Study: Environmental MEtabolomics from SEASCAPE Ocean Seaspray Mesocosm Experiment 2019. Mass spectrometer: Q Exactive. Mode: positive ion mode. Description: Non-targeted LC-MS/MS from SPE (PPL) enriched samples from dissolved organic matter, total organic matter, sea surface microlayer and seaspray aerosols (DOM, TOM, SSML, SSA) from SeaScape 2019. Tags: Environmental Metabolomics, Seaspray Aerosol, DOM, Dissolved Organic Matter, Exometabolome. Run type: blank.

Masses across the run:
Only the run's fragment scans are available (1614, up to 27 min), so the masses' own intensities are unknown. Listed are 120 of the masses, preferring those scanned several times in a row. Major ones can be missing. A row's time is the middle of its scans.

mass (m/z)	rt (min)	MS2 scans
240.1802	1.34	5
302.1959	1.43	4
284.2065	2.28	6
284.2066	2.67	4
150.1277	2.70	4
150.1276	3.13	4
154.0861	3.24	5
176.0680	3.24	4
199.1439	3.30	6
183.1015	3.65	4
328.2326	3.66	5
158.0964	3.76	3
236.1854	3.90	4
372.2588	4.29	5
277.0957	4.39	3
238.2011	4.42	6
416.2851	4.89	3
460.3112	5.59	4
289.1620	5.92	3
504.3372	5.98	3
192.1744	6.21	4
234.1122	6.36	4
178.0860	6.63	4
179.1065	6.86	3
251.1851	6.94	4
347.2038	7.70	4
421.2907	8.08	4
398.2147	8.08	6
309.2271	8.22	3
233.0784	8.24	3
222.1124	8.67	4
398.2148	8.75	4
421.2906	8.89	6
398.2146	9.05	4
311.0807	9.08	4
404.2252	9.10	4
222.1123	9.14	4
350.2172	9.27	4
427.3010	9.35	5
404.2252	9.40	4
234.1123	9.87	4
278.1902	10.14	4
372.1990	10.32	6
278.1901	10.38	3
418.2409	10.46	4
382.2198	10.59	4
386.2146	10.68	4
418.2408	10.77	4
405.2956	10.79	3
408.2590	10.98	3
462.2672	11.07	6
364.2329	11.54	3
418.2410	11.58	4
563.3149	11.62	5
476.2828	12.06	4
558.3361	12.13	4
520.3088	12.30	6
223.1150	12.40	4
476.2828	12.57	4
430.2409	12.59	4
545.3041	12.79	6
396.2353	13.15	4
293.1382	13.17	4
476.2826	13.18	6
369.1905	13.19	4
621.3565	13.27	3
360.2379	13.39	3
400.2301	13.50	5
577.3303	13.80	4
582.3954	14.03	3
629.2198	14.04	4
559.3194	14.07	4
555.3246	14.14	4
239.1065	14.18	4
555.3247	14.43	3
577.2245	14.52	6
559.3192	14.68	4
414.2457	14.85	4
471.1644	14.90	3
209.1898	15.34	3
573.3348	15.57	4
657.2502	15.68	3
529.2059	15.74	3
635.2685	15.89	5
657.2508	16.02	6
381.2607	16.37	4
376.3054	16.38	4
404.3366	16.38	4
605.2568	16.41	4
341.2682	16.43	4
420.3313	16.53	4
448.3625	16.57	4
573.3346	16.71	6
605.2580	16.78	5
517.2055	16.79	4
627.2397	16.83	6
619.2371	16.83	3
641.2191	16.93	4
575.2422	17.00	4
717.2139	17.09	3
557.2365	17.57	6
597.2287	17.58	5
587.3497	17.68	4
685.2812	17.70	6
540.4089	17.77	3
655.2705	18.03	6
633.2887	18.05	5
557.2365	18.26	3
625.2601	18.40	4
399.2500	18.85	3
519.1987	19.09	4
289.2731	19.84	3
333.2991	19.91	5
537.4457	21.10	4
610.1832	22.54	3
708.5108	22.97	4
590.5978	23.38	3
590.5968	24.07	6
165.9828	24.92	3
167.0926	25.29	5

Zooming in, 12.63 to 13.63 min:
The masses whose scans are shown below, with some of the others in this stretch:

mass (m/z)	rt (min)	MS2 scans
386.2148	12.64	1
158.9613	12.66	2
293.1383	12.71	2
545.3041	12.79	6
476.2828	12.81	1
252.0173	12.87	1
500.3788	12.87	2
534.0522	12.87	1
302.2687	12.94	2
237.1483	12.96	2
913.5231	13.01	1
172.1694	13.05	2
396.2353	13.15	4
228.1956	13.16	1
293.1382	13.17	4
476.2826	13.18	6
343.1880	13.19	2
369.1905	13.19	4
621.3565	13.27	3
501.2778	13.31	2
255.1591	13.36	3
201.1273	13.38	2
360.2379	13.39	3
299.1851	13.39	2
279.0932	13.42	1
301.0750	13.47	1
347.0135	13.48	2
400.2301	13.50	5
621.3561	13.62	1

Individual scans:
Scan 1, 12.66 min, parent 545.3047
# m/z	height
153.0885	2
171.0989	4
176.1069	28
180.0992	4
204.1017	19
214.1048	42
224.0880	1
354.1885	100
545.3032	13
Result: Ranked ion formulas (unconfirmed): C24H46N2NaO10+ 0.10. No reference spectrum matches.

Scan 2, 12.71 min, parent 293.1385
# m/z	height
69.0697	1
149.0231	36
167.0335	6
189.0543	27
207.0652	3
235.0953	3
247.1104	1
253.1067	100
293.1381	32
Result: Best ion formula, uncertain: C16H21O5+.
Peaks:
- 149.0231 C8H5O3+
- 167.0335 C8H7O4+
- 189.0543 C11H9O3+
- 253.1067 C13H17O5+
- 293.1381 C16H21O5+ (precursor)

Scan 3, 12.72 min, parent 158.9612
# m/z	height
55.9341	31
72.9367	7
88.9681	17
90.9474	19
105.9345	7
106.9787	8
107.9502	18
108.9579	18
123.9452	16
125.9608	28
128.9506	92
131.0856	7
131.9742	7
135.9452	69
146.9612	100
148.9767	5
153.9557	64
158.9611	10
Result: Reads as inorganic or metal-containing ion.

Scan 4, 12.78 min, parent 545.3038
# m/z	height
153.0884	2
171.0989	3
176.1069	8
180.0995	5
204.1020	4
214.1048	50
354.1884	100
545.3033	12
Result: Ranked ion formulas (unconfirmed): C24H46N2NaO10+ 0.51. The first would be C24H46N2O10 as [M+Na]+. Assuming C24H46N2NaO10+: assigned ions: 354.1884 C16H29NNaO6+, 214.1048 C8H17NNaO4+, 204.1020 C12H14NO2+, 180.0995 C8H15NNaO2+, 176.1069 C11H14NO+. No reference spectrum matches.

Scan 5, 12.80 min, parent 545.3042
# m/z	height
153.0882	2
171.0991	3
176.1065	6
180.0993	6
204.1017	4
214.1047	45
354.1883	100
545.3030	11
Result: Ranked ion formulas (unconfirmed): C24H46N2NaO10+ 0.48. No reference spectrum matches.

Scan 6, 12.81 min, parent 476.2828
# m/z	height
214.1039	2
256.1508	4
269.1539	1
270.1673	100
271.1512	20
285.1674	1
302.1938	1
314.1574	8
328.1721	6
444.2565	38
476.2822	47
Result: Precursor loses CH4O to 444.2565. Ranked ion formulas (unconfirmed): C21H43NNaO9+ 0.26. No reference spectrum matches.

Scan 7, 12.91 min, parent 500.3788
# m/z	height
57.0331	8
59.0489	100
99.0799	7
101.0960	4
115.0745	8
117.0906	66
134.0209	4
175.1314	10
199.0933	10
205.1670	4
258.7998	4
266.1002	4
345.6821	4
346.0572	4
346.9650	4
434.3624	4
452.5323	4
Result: [M+NH4]+ of C24H50O9, probably PPG (8), CC(O)COC(C)COC(C)COC(C)COC(C)COC(C)COC(C)COC(C)CO.
Ranked candidates for C24H50O9 [M+NH4]+:
- PPG (8), CC(O)COC(C)COC(C)COC(C)COC(C)COC(C)COC(C)COC(C)CO 71%
- CC(O)COC(C)COC(C)COC(C)COCC(C)OCC(C)OCC(C)OCC(C)O 6%
- other 23%
Peaks:
- 57.0331 C3H5O+
- 59.0489 C3H7O+
- 99.0799 C6H11O+
- 101.0960 C6H13O+
- 115.0745 C6H11O2+
- 117.0906 C6H13O2+

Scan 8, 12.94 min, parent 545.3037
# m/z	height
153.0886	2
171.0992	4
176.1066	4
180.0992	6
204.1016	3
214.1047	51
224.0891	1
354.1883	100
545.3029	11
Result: Ranked ion formulas (unconfirmed): C24H46N2NaO10+ 0.51. The first would be C24H46N2O10 as [M+Na]+. Assuming C24H46N2NaO10+: peaks explained: 354.1883 C16H29NNaO6+, 214.1047 C8H17NNaO4+, 180.0992 C8H15NNaO2+. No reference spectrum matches.

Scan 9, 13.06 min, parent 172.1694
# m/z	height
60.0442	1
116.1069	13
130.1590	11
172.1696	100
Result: [M+H]+ of C10H21NO, probably N,N-Dibutylacetamide, CCCCN(CCCC)C(C)=O.
Ranked candidates for C10H21NO [M+H]+:
- N,N-Dibutylacetamide, CCCCN(CCCC)C(C)=O 71%
- other 29%
Peaks:
- 60.0442 C2H6NO+
- 116.1069 C6H14NO+ from *N(CCCC)C(C)=O
- 130.1590 C8H20N+
- 172.1696 C10H22NO+ (precursor)

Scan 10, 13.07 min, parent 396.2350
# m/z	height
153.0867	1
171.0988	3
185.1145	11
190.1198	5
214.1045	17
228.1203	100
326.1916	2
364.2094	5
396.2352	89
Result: Best ion formula, uncertain: C19H35NNaO6+.
Peaks:
- 185.1145 C8H18NaO3+
- 190.1198 C10H17NNaO+
- 214.1045 C8H17NNaO4+
- 228.1203 C9H19NNaO4+
- 364.2094 C18H31NNaO5+
- 396.2352 C19H35NNaO6+ (precursor)

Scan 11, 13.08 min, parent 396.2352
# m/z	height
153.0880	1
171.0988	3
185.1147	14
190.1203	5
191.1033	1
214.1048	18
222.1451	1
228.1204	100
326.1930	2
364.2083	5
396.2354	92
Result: Best ion formula, uncertain: C19H35NNaO6+.
Peaks:
- 185.1147 C8H18NaO3+
- 190.1203 C10H17NNaO+
- 214.1048 C8H17NNaO4+
- 228.1204 C9H19NNaO4+
- 364.2083 C18H31NNaO5+
- 396.2354 C19H35NNaO6+ (precursor)

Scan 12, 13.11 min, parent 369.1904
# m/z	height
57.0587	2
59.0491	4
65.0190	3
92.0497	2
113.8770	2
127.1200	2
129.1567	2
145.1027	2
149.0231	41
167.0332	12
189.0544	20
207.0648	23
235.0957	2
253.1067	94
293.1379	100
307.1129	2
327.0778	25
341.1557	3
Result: Likely formula C19H28O7 ([M+H]+, ion C19H29O7+).
Peaks:
- 149.0231 C8H5O3+
- 167.0332 C8H7O4+
- 189.0544 C11H9O3+
- 207.0648 C11H11O4+
- 253.1067 C13H17O5+
- 293.1379 C16H21O5+

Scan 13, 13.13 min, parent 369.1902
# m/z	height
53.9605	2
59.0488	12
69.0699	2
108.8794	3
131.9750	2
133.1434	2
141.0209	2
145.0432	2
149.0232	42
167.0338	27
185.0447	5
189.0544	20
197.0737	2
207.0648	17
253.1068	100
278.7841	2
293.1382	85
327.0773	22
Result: Likely formula C19H28O7 ([M+H]+, ion C19H29O7+).
Peaks:
- 59.0488 C3H7O+
- 149.0232 C8H5O3+
- 167.0338 C8H7O4+
- 185.0447 C8H9O5+
- 189.0544 C11H9O3+
- 207.0648 C11H11O4+
- 253.1068 C13H17O5+
- 293.1382 C16H21O5+

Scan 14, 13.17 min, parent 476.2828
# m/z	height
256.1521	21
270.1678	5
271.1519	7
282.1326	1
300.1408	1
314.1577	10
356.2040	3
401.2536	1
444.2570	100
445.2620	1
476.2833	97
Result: Precursor loses CH4O to 444.2570. Ranked ion formulas (unconfirmed): C21H43NNaO9+ 0.19. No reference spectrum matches.

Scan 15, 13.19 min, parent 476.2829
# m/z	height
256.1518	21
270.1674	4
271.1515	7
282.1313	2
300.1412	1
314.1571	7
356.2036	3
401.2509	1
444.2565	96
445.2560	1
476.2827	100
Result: Precursor loses CH4O to 444.2565. Ranked ion formulas (unconfirmed): C21H43NNaO9+ 0.09. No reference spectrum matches.

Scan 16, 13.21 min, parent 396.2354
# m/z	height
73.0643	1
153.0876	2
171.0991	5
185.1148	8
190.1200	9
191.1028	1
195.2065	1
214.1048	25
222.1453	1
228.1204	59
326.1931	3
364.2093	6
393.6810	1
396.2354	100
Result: Best ion formula, uncertain: C19H35NNaO6+.
Peaks:
- 171.0991 C7H16NaO3+
- 185.1148 C8H18NaO3+
- 190.1200 C10H17NNaO+
- 214.1048 C8H17NNaO4+
- 228.1204 C9H19NNaO4+
- 326.1931 C15H29NNaO5+
- 364.2093 C18H31NNaO5+
- 396.2354 C19H35NNaO6+ (precursor)

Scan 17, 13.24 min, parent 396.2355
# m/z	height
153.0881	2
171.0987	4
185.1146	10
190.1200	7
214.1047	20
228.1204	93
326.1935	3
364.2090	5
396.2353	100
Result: Best ion formula, uncertain: C19H35NNaO6+.
Peaks:
- 171.0987 C7H16NaO3+
- 185.1146 C8H18NaO3+
- 190.1200 C10H17NNaO+
- 214.1047 C8H17NNaO4+
- 228.1204 C9H19NNaO4+
- 364.2090 C18H31NNaO5+
- 396.2353 C19H35NNaO6+ (precursor)

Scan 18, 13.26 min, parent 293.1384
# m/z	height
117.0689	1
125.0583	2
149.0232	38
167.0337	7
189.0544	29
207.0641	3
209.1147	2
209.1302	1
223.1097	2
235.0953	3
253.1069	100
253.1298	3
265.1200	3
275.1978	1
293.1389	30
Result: Best ion formula, uncertain: C16H21O5+.
Peaks:
- 149.0232 C8H5O3+
- 167.0337 C8H7O4+
- 189.0544 C11H9O3+
- 253.1069 C13H17O5+
- 293.1389 C16H21O5+ (precursor)

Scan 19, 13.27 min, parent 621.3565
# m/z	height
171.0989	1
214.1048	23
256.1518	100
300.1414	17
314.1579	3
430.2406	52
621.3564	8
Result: Formula: undetermined. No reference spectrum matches.

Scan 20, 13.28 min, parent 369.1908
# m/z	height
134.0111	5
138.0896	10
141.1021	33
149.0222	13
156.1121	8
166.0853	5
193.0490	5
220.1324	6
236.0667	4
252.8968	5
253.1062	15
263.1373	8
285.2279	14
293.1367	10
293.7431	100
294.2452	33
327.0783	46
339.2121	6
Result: Best ion formula, uncertain: C19H29O7+. A better scan would help confirm this. Much of the strong signal is not assigned to this ion.

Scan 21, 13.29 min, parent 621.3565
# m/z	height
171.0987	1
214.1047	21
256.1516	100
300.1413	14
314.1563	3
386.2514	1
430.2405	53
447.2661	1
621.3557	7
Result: Formula: undetermined. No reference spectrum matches.

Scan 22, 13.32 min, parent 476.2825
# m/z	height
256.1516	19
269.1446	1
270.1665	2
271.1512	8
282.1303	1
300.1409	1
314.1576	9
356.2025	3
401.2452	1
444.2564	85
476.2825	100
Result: Precursor loses CH4O to 444.2564. Ranked ion formulas (unconfirmed): C21H43NNaO9+ 0.55. The first would be C21H43NO9 as [M+Na]+. Assuming C21H43NNaO9+: peaks explained: 444.2564 C20H39NNaO8+, 356.2025 C16H31NNaO6+, 314.1576 C13H25NNaO6+, 271.1512 C12H24NaO5+, 256.1516 C11H23NNaO4+. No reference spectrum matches.

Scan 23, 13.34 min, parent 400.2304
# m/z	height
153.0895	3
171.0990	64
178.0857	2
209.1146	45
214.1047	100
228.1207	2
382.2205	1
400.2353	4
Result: Ranked ion formulas (unconfirmed): C18H35NNaO7+ 0.80. The first would be C18H35NO7 as [M+Na]+. Assuming C18H35NNaO7+: fragment formulas: 214.1047 C8H17NNaO4+, 209.1146 C10H18NaO3+, 171.0990 C7H16NaO3+. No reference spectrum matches.

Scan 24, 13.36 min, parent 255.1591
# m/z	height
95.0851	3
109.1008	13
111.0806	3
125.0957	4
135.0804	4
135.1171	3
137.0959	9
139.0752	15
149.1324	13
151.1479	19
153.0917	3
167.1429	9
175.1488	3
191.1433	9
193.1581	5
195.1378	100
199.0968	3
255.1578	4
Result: The ion is C14H23O4+.
Peaks:
- 109.1008 C8H13+
- 125.0957 C8H13O+
- 135.0804 C9H11O+
- 137.0959 C9H13O+
- 139.0752 C8H11O2+
- 149.1324 C11H17+
- 151.1479 C11H19+
- 167.1429 C11H19O+
- 191.1433 C13H19O+
- 193.1581 C13H21O+
- 195.1378 C12H19O2+
- 255.1578 C14H23O4+ (precursor)

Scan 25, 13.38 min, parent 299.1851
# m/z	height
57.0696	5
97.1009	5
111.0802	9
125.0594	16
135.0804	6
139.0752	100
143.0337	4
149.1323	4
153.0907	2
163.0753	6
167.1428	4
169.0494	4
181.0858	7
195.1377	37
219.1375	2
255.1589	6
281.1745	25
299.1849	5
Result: The ion is C16H27O5+.
Peaks:
- 57.0696 C4H9+
- 97.1009 C7H13+
- 111.0802 C7H11O+
- 125.0594 C7H9O2+
- 135.0804 C9H11O+
- 139.0752 C8H11O2+
- 143.0337 C6H7O4+
- 163.0753 C10H11O2+
- 181.0858 C10H13O3+
- 195.1377 C12H19O2+
- 255.1589 C14H23O4+
- 281.1745 C16H25O4+
- 299.1849 C16H27O5+ (precursor)

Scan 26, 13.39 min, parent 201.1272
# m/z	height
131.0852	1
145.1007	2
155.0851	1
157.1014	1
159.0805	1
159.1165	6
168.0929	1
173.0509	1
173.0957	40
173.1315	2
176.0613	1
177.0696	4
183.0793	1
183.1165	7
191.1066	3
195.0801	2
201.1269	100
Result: The ion is C14H17O+.
Peaks:
- 145.1007 C11H13+
- 159.1165 C12H15+
- 173.0957 C12H13O+
- 173.1315 C13H17+
- 183.1165 C14H15+
- 201.1269 C14H17O+ (precursor)

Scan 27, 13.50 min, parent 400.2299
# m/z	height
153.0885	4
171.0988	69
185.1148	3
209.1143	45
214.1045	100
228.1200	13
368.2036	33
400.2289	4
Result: Precursor loses CH4O to 368.2036. Ranked ion formulas (unconfirmed): C18H35NNaO7+ 0.54. The first would be C18H35NO7 as [M+Na]+. Assuming C18H35NNaO7+: assigned ions: 368.2036 C17H31NNaO6+, 228.1200 C9H19NNaO4+, 214.1045 C8H17NNaO4+, 209.1143 C10H18NaO3+, 171.0988 C7H16NaO3+, 153.0885 C7H14NaO2+. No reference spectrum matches.

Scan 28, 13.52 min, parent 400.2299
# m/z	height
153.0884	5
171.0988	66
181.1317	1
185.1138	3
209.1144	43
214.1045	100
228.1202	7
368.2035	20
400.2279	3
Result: Precursor loses CH4O to 368.2035. Ranked ion formulas (unconfirmed): C18H35NNaO7+ 0.55. The first would be C18H35NO7 as [M+Na]+. Assuming C18H35NNaO7+: assigned ions: 368.2035 C17H31NNaO6+, 228.1202 C9H19NNaO4+, 214.1045 C8H17NNaO4+, 209.1144 C10H18NaO3+, 171.0988 C7H16NaO3+, 153.0884 C7H14NaO2+. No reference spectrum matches.

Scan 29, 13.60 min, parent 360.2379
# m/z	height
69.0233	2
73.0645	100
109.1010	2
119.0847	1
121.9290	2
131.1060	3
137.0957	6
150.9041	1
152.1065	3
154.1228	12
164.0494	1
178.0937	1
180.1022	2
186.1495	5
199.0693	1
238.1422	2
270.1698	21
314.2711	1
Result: Likely formula C18H33NO6 ([M+H]+, ion C18H34NO6+). Class: Carboxylic acids and derivatives.
Peaks:
- 73.0645 C4H9O+
- 137.0957 C9H13O+
- 154.1228 C9H16NO+
- 270.1698 C14H24NO4+

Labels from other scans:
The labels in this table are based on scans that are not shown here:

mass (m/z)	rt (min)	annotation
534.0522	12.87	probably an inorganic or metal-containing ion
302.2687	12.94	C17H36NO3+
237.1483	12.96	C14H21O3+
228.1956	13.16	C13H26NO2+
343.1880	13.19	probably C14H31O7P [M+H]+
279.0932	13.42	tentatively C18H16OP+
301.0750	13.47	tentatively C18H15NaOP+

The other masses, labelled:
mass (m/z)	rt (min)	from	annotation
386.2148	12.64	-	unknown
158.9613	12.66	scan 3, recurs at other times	probably an inorganic or metal-containing ion (perhaps background, or a peak's tail)
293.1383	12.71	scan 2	tentatively C16H21O5+
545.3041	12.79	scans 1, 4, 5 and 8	unknown
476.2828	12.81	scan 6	unknown
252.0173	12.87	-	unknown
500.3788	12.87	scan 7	likely PPG (8), C24H50O9 [M+NH4]+, usually a lab contaminant
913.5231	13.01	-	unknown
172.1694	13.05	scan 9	likely N,N-Dibutylacetamide, C10H21NO [M+H]+, usually a lab contaminant
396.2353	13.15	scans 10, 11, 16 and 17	tentatively C19H35NNaO6+
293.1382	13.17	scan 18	tentatively C16H21O5+
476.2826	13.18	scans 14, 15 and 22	unknown
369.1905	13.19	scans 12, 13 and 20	probably C19H28O7 [M+H]+
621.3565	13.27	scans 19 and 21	unknown
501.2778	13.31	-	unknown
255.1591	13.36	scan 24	C14H23O4+
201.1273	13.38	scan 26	C14H17O+
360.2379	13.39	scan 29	probably C18H33NO6 [M+H]+
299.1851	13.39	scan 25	C16H27O5+
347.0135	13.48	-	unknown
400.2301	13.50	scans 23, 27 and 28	unknown
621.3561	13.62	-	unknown